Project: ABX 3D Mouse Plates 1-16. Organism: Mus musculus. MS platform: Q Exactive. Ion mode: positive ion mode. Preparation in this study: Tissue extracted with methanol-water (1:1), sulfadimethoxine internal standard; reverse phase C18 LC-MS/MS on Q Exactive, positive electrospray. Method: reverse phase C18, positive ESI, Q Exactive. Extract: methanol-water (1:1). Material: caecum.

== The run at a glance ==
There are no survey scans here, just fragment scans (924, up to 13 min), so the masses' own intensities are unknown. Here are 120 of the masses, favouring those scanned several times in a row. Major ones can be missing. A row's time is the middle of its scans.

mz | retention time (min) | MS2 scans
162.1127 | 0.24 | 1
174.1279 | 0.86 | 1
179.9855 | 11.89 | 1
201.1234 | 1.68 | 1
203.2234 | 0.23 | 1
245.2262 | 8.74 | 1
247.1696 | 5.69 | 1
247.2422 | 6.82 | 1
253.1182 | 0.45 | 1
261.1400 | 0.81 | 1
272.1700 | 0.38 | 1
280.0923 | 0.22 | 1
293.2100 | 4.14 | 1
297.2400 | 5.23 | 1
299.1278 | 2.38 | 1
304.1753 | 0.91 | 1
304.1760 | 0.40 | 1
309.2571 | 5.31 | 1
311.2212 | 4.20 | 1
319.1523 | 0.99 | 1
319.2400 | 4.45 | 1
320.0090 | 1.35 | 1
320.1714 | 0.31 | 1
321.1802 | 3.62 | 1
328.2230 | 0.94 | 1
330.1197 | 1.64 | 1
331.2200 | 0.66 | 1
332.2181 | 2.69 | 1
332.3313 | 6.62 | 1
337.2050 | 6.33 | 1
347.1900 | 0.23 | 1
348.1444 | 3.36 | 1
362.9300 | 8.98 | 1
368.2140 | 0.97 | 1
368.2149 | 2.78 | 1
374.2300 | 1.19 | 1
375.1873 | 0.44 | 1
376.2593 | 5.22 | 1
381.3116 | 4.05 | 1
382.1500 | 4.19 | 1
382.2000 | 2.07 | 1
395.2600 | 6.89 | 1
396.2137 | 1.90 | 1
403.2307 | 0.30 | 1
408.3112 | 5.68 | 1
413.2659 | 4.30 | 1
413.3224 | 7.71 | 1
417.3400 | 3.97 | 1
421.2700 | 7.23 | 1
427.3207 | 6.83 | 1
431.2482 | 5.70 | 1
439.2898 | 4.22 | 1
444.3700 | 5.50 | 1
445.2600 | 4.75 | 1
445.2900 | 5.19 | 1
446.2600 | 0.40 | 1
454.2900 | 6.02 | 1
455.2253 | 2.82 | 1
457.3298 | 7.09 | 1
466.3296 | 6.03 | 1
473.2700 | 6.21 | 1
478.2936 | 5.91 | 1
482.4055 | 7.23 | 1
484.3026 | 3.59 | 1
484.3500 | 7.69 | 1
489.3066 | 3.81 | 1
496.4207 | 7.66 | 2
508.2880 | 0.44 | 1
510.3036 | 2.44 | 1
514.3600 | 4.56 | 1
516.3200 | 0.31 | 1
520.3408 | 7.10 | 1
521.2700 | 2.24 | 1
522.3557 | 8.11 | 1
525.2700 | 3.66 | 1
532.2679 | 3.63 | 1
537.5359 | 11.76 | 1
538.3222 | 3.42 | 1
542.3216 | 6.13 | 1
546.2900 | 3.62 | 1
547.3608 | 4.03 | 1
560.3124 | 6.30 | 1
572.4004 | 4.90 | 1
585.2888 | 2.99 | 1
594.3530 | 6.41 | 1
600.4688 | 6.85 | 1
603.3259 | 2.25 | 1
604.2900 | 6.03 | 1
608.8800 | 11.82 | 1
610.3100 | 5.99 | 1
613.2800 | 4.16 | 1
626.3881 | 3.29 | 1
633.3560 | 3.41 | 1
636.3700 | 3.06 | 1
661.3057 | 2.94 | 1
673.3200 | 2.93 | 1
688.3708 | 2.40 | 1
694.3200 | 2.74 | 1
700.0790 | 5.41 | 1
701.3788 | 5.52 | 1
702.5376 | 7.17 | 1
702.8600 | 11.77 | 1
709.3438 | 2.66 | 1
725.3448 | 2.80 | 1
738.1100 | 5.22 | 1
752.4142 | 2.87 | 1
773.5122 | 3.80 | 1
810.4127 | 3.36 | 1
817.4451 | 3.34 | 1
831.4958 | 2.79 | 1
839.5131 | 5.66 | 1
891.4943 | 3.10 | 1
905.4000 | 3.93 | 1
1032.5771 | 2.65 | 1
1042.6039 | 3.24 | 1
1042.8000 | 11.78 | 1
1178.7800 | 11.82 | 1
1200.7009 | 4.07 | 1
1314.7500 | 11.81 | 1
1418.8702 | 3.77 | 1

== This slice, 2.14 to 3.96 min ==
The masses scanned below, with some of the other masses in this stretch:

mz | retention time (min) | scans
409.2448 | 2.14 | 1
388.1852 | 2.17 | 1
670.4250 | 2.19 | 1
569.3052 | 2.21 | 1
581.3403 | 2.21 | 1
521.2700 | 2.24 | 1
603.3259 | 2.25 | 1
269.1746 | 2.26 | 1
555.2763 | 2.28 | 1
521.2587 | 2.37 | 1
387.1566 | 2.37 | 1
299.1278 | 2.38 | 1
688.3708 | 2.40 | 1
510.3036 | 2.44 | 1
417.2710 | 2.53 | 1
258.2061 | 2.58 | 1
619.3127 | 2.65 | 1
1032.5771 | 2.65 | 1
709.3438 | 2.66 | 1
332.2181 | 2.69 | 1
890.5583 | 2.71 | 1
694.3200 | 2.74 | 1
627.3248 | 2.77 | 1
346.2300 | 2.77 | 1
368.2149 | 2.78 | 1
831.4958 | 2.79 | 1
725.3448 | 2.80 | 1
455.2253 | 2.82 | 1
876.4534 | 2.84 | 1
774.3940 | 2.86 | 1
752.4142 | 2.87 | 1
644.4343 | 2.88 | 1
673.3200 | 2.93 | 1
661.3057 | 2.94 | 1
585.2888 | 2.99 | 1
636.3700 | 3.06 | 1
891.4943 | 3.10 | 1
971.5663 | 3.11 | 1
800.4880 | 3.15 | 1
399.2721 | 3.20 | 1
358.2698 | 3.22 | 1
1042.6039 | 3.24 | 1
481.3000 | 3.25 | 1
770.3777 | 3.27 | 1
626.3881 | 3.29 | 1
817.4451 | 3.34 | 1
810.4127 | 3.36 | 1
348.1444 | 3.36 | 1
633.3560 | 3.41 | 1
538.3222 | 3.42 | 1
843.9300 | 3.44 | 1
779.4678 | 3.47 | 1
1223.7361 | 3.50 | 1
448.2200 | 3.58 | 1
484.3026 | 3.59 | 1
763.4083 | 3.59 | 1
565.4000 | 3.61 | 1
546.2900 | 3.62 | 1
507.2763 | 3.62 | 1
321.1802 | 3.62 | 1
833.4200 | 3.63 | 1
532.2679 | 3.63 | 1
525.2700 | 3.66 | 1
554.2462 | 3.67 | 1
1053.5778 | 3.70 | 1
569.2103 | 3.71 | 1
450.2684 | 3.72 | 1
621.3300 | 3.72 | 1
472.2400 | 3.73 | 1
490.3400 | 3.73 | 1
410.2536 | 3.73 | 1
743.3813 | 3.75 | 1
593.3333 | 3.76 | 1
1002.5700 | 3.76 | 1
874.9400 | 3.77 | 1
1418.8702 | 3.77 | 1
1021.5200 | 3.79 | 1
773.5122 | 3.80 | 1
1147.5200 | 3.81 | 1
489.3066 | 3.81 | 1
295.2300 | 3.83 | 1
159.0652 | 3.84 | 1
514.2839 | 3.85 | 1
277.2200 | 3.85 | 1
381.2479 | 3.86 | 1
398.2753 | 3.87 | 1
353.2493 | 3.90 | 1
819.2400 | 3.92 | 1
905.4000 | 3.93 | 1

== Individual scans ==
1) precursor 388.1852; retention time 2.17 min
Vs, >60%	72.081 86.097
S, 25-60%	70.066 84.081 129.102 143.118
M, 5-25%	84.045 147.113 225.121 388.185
Low-mass fragments fit 147.113 C6H15N2O2+, 86.097 C5H12N+, 84.081 C5H10N+, 84.045 C4H6NO+, 72.081 C4H10N+, 70.066 C4H8N+.

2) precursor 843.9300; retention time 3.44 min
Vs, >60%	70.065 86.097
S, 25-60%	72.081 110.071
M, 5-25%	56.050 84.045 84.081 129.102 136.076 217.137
Low-mass fragments fit 110.071 C5H8N3+, 86.097 C5H12N+, 84.081 C5H10N+, 84.045 C4H6NO+, 72.081 C4H10N+, 70.065 C4H8N+, 56.050 C3H6N+.

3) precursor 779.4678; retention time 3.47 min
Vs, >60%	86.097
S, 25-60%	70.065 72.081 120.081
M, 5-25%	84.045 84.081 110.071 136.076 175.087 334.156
Low-mass fragments fit 136.076 C8H10NO+, 120.081 C8H10N+, 110.071 C5H8N3+, 86.097 C5H12N+, 84.081 C5H10N+, 84.045 C4H6NO+, 72.081 C4H10N+, 70.065 C4H8N+.

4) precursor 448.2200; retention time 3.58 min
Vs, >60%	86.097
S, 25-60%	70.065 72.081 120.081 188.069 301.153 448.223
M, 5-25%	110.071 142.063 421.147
Best ion formula, uncertain: C24H31N3NaO4+.
Ranked candidates for C24H31N3O4 [M+Na]+: 23% Leu-Phe-Phe, CC(C)CC(N)C(=O)NC(Cc1ccccc1)C(=O)NC(Cc1ccccc1)C(=O)O; 3% Ile-Phe-Phe, CCC(C)C(N)C(=O)NC(Cc1ccccc1)C(=O)NC(Cc1ccccc1)C(=O)O; 74% none of these
Peaks: 70.065 C4H8N+; 72.081 C4H10N+; 86.097 C5H12N+; 110.071 C5H8N3+; 120.081 C8H10N+; 142.063 C8H9NNa+; 188.069 C9H11NNaO2+; 301.153 C15H22N2NaO3+; 448.223 C24H31N3NaO4+ (precursor)

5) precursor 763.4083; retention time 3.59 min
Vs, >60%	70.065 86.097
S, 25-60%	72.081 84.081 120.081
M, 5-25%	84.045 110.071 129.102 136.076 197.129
Low-mass fragments fit 136.076 C8H10NO+, 129.102 C6H13N2O+, 120.081 C8H10N+, 86.097 C5H12N+, 84.081 C5H10N+, 84.045 C4H6NO+, 72.081 C4H10N+, 70.065 C4H8N+.

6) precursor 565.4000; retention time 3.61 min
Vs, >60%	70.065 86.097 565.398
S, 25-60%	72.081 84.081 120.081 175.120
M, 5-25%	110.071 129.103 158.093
Low-mass fragments fit 129.103 C6H13N2O+, 120.081 C8H10N+, 110.071 C5H8N3+, 86.097 C5H12N+, 84.081 C5H10N+, 72.081 C4H10N+, 70.065 C4H8N+.

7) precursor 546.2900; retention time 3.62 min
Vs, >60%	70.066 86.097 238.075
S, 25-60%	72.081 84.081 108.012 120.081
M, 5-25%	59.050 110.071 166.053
Low-mass fragments fit 120.081 C8H10N+, 110.071 C5H8N3+, 86.097 C5H12N+, 84.081 C5H10N+, 72.081 C4H10N+, 70.066 C4H8N+, 59.050 C3H7O+.

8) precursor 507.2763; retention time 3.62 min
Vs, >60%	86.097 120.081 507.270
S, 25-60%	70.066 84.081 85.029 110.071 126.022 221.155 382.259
Low-mass fragments fit 120.081 C8H10N+, 110.071 C5H8N3+, 86.097 C5H12N+, 85.029 C4H5O2+, 84.081 C5H10N+, 70.066 C4H8N+.

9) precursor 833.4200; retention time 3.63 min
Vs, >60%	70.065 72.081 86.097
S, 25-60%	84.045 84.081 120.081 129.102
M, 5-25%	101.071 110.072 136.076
Low-mass fragments fit 136.076 C8H10NO+, 120.081 C8H10N+, 101.071 C4H9N2O+, 86.097 C5H12N+, 84.081 C5H10N+, 84.045 C4H6NO+, 72.081 C4H10N+, 70.065 C4H8N+.

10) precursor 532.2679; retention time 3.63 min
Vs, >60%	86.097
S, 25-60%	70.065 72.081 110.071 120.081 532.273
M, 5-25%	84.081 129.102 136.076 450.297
Tentative formulas, best first: C24H42N3O8S+ 0.31. Low-mass fragments fit 120.081 C8H10N+, 86.097 C5H12N+, 84.081 C5H10N+, 72.081 C4H10N+, 70.065 C4H8N+.

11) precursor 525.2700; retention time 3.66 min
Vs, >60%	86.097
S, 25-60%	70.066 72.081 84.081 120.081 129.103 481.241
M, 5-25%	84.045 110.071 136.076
C26H38N4NaO6+; most likely C26H38N4O6 as [M+Na]+. No structure assigned. Another ion of the same compound would help confirm this.
Peaks: 70.066 C4H8N+; 72.081 C4H10N+; 84.045 C4H6NO+; 84.081 C5H10N+; 86.097 C5H12N+; 110.071 C5H8N3+; 120.081 C8H10N+; 129.103 C6H13N2O+; 136.076 C8H10NO+; 481.241 C24H34N4NaO5+

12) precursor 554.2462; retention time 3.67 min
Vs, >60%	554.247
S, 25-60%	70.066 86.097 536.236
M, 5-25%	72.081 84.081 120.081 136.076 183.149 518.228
Tentative formulas, best first: C27H37N3NaO8+ 0.15. Losses from the precursor: H2O to 536.236. Low-mass fragments fit 120.081 C8H10N+, 86.097 C5H12N+, 84.081 C5H10N+, 72.081 C4H10N+, 70.066 C4H8N+.

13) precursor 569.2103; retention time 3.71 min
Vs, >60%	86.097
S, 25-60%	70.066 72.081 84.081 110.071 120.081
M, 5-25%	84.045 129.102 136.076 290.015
Low-mass fragments fit 136.076 C8H10NO+, 120.081 C8H10N+, 110.071 C5H8N3+, 86.097 C5H12N+, 84.081 C5H10N+, 84.045 C4H6NO+, 72.081 C4H10N+, 70.066 C4H8N+.

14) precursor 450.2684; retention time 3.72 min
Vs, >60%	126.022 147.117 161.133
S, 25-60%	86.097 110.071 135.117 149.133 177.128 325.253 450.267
[M+H-2H2O]+ of C25H43NO6S; a weak lead is CC(CC(=O)NCCS(=O)(=O)O)C1CCC2C3C(O)CC4CC(O)CCC4(C)C3CCC12C or something close to it.
Peaks: 86.097 C5H12N+; 126.022 C2H8NO3S+; 135.117 C10H15+; 147.117 C11H15+; 149.133 C11H17+; 161.133 C12H17+; 177.128 C12H17O+; 325.253 C23H33O+; 450.267 C25H40NO4S+ (precursor)

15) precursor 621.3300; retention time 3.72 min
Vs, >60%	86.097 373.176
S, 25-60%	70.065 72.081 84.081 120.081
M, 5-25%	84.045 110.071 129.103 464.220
Low-mass fragments fit 129.103 C6H13N2O+, 120.081 C8H10N+, 86.097 C5H12N+, 84.081 C5H10N+, 84.045 C4H6NO+, 72.081 C4H10N+, 70.065 C4H8N+.

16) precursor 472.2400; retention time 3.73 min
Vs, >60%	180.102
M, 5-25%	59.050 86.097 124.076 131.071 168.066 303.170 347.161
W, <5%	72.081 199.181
Best ion formula, uncertain: C20H34N5O8+. Another ion of the same compound would help confirm this.
Peaks: 59.050 C3H7O+; 72.081 C4H10N+; 86.097 C5H12N+; 124.076 C7H10NO+; 131.071 C6H11O3+; 168.066 C8H10NO3+; 180.102 C10H14NO2+; 199.181 C11H23N2O+; 303.170 C17H23N2O3+; 347.161 C18H23N2O5+

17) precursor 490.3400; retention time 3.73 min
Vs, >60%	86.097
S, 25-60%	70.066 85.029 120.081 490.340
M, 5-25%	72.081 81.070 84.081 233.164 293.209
Tentatively the lipid CAR 18:1;O4 (C25H47NO8, [M+H]+). A better scan would help confirm this.
Peaks: 70.066 C4H8N+; 72.081 C4H10N+; 81.070 C6H9+; 84.081 C5H10N+; 85.029 C4H5O2+; 86.097 C5H12N+; 120.081 C8H10N+; 490.340 C25H48NO8+ (precursor)

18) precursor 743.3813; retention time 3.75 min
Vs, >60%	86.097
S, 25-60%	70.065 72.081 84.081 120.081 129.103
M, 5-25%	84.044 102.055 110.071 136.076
Low-mass fragments fit 129.103 C6H13N2O+, 120.081 C8H10N+, 110.071 C5H8N3+, 102.055 C4H8NO2+, 86.097 C5H12N+, 84.081 C5H10N+, 84.044 C4H6NO+, 72.081 C4H10N+, 70.065 C4H8N+.

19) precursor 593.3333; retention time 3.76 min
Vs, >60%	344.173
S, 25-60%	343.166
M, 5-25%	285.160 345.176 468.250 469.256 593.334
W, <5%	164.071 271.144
C33H45N4O6+; most likely C33H44N4O6 as [M+H]+. No structure assigned.
Ranked candidates for C33H44N4O6 [M+H]+: 16% CCC1=C(C)C(Cc2[nH]c(C=C3N=C(CC4NC(=O)C(C)C4CC)C(C)=C3CCC(=O)O)c(CCC(=O)O)c2C)NC1=O (in silico); 84% none of these
Peaks: 285.160 C17H21N2O2+; 343.166 C19H23N2O4+; 344.173 C19H24N2O4+•; 468.250 C26H34N3O5+; 593.334 C33H45N4O6+ (precursor)

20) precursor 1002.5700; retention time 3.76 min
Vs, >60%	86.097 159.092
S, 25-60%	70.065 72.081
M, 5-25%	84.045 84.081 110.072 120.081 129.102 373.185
Low-mass fragments fit 159.092 C10H11N2+, 129.102 C6H13N2O+, 120.081 C8H10N+, 86.097 C5H12N+, 84.081 C5H10N+, 84.045 C4H6NO+, 72.081 C4H10N+, 70.065 C4H8N+.

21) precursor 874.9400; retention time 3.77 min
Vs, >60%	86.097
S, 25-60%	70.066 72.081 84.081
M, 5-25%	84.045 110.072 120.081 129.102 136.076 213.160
Low-mass fragments fit 120.081 C8H10N+, 86.097 C5H12N+, 84.081 C5H10N+, 84.045 C4H6NO+, 72.081 C4H10N+, 70.066 C4H8N+.

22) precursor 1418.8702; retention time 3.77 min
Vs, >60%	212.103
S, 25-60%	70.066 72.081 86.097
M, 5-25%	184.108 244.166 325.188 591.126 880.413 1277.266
Low-mass fragments fit 86.097 C5H12N+, 72.081 C4H10N+, 70.066 C4H8N+.

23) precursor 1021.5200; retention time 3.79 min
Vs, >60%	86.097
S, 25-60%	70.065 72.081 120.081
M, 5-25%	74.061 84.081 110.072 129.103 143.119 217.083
Best ion formula, uncertain: C46H73N10O16+.
Peaks: 70.065 C4H8N+; 72.081 C4H10N+; 74.061 C3H8NO+; 84.081 C5H10N+; 86.097 C5H12N+; 110.072 C5H8N3+; 120.081 C8H10N+; 129.103 C6H13N2O+; 143.119 C7H15N2O+

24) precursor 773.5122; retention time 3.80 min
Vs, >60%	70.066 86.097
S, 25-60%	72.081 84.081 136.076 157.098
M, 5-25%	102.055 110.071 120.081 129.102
Low-mass fragments fit 120.081 C8H10N+, 110.071 C5H8N3+, 102.055 C4H8NO2+, 86.097 C5H12N+, 84.081 C5H10N+, 72.081 C4H10N+, 70.066 C4H8N+.

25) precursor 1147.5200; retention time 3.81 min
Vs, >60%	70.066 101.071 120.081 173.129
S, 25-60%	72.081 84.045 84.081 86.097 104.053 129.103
Low-mass fragments fit 129.103 C6H13N2O+, 120.081 C8H10N+, 101.071 C4H9N2O+, 86.097 C5H12N+, 84.081 C5H10N+, 84.045 C4H6NO+, 72.081 C4H10N+, 70.066 C4H8N+.

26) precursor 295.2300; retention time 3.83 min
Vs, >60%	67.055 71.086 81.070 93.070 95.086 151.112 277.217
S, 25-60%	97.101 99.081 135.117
Low-mass fragments fit 95.086 C7H11+, 93.070 C7H9+, 81.070 C6H9+, 71.086 C5H11+, 67.055 C5H7+.

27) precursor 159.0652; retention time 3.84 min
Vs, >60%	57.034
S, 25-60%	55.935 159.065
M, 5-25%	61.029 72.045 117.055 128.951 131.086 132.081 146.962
The ion is C7H11O4+. A better scan would help confirm this.
Ranked candidates: 15% Glyceryl diacetate, CC(=O)OCC(CO)OC(C)=O as [M+H-H2O]+; 9% (3-acetyloxy-2-hydroxypropyl) acetate, CC(=O)OCC(O)COC(C)=O as [M+H-H2O]+; 5% 2-acetyloxyprop-1-enyl acetate, CC(=O)OC=C(C)OC(C)=O as [M+H]+; 4% [(E)-3-acetyloxyprop-2-enyl] acetate, CC(=O)OC=CCOC(C)=O as [M+H]+; 67% none of these
Peaks: 57.034 C3H5O+; 61.029 C2H5O2+; 117.055 C5H9O3+; 159.065 C7H11O4+ (precursor)

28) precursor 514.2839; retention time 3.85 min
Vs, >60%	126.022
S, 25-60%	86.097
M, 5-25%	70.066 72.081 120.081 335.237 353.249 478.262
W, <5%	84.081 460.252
Best ion formula, uncertain: C26H44NO7S+. Class: Steroids and steroid derivatives.
Peaks: 70.066 C4H8N+; 72.081 C4H10N+; 84.081 C5H10N+; 86.097 C5H12N+; 120.081 C8H10N+; 126.022 C2H8NO3S+; 335.237 C24H31O+; 353.249 C24H33O2+; 460.252 C26H38NO4S+; 478.262 C26H40NO5S+

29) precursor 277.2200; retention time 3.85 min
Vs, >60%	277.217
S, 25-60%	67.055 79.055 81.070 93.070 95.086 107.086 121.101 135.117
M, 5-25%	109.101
Tentative formulas, best first: C15H33O2S+ 0.20. Low-mass fragments fit 67.055 C5H7+.

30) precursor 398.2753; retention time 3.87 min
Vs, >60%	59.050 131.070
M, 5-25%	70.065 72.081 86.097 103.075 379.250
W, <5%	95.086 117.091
C18H40NO8+; most likely C18H36O8 as [M+NH4]+. No structure assigned. A better scan would help confirm this.
Ranked candidates for C18H36O8 [M+NH4]+: 16% CC(O)COC(C)COC(C)COC(C)COC(C)COC(C)C(=O)O (in silico); 3% CC(O)COC(C)COC(C)COC(C)C(=O)OC(C)COC(C)CO; 81% none of these
Peaks: 59.050 C3H7O+; 103.075 C5H11O2+; 117.091 C6H13O2+; 131.070 C6H11O3+

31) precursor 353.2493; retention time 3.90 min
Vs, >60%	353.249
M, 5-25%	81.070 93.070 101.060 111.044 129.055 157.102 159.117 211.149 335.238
Best ion formula, uncertain: C24H33O2+.
Peaks: 81.070 C6H9+; 93.070 C7H9+; 101.060 C5H9O2+; 111.044 C6H7O2+; 157.102 C12H13+; 159.117 C12H15+; 211.149 C16H19+; 335.238 C24H31O+; 353.249 C24H33O2+ (precursor)

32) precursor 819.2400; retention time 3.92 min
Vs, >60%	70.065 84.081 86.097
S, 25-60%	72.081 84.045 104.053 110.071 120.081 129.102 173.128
Low-mass fragments fit 120.081 C8H10N+, 110.071 C5H8N3+, 86.097 C5H12N+, 84.081 C5H10N+, 84.045 C4H6NO+, 72.081 C4H10N+, 70.065 C4H8N+.

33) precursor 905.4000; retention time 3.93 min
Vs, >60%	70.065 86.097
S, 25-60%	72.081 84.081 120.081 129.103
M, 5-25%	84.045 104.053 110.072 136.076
Best ion formula, uncertain: C47H58N6NaO11+. Another ion of the same compound would help confirm this.
Peaks: 70.065 C4H8N+; 72.081 C4H10N+; 84.045 C4H6NO+; 84.081 C5H10N+; 86.097 C5H12N+; 110.072 C5H8N3+; 120.081 C8H10N+; 129.103 C6H13N2O+; 136.076 C8H10NO+

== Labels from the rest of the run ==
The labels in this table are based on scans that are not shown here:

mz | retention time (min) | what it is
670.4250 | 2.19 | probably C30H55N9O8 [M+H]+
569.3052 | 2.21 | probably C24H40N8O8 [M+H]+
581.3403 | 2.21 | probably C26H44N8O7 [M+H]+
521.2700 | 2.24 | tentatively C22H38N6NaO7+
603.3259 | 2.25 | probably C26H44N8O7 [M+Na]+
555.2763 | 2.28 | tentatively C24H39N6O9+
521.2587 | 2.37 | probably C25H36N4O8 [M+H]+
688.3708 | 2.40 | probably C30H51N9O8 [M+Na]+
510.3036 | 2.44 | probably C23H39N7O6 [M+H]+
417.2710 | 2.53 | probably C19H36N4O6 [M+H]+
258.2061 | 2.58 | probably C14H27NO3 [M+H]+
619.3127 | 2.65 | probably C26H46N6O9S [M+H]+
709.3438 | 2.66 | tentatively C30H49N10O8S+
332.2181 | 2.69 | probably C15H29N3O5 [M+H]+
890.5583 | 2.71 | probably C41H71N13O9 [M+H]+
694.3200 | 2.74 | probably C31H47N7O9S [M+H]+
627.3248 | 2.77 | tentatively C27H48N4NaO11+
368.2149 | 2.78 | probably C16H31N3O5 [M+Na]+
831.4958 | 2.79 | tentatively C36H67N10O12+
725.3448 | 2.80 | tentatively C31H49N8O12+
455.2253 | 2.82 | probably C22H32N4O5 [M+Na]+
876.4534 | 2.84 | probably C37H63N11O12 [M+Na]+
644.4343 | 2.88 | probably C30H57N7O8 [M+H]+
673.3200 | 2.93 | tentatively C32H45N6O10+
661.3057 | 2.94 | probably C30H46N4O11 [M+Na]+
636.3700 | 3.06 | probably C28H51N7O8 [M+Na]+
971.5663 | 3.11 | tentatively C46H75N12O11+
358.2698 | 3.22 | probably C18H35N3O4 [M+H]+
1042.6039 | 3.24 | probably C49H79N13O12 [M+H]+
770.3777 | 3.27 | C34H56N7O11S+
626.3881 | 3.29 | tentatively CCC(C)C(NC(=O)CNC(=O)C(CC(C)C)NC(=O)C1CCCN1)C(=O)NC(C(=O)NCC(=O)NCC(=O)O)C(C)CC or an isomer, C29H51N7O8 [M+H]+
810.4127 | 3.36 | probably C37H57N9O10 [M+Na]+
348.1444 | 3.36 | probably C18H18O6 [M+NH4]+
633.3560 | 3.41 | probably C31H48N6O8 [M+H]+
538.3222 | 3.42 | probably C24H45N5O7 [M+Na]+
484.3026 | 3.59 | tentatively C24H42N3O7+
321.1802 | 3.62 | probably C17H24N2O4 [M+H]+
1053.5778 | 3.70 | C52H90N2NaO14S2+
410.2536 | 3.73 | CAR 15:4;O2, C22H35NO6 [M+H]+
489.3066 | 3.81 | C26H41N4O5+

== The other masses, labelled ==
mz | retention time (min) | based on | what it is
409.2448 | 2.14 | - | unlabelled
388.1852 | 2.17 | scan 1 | unlabelled
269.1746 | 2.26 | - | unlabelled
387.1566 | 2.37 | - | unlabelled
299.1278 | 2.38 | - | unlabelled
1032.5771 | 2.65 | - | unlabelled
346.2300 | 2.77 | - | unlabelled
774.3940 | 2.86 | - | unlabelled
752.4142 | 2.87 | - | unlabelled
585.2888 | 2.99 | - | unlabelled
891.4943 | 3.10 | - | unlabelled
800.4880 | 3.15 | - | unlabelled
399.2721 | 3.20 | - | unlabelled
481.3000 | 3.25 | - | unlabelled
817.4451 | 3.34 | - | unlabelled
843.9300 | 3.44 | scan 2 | unlabelled
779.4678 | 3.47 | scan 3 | unlabelled
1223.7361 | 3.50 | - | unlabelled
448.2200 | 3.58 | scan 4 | tentatively C24H31N3NaO4+
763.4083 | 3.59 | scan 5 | unlabelled
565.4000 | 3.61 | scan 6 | unlabelled
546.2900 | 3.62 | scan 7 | unlabelled
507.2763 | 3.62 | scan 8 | unlabelled
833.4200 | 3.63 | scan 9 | unlabelled
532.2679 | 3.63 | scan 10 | unlabelled
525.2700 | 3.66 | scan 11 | probably C26H38N4O6 [M+Na]+
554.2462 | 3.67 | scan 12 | unlabelled
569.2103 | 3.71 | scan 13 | unlabelled
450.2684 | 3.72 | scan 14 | tentatively CC(CC(=O)NCCS(=O)(=O)O)C1CCC2C3C(O)CC4CC(O)CCC4(C)C3CCC12C or an isomer, C25H43NO6S [M+H-2H2O]+
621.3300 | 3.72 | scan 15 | unlabelled
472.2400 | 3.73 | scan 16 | tentatively C20H34N5O8+
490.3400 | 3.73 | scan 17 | tentatively CAR 18:1;O4, C25H47NO8 [M+H]+
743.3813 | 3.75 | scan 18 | unlabelled
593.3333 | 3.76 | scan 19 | probably C33H44N4O6 [M+H]+
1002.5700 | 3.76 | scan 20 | unlabelled
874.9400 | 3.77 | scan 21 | unlabelled
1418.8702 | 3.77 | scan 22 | unlabelled
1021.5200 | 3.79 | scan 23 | tentatively C46H73N10O16+
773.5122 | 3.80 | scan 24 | unlabelled
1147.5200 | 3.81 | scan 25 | unlabelled
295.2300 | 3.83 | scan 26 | unlabelled
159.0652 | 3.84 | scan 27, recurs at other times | probably C7H11O4+ (perhaps background, or a peak's tail)
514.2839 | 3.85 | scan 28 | tentatively C26H44NO7S+
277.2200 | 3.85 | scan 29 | unlabelled
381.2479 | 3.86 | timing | probably [M+H]+ of the molecule that gives 398.2753 (C18H36O8)
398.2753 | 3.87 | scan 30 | probably C18H36O8 [M+NH4]+
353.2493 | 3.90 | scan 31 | tentatively C24H33O2+
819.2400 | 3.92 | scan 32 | unlabelled
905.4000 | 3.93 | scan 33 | tentatively C47H58N6NaO11+

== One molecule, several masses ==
- At 3.87 min, 2 masses probably come from one molecule, C18H36O8: 398.2753 [M+NH4]+ and 381.2479 [M+H]+.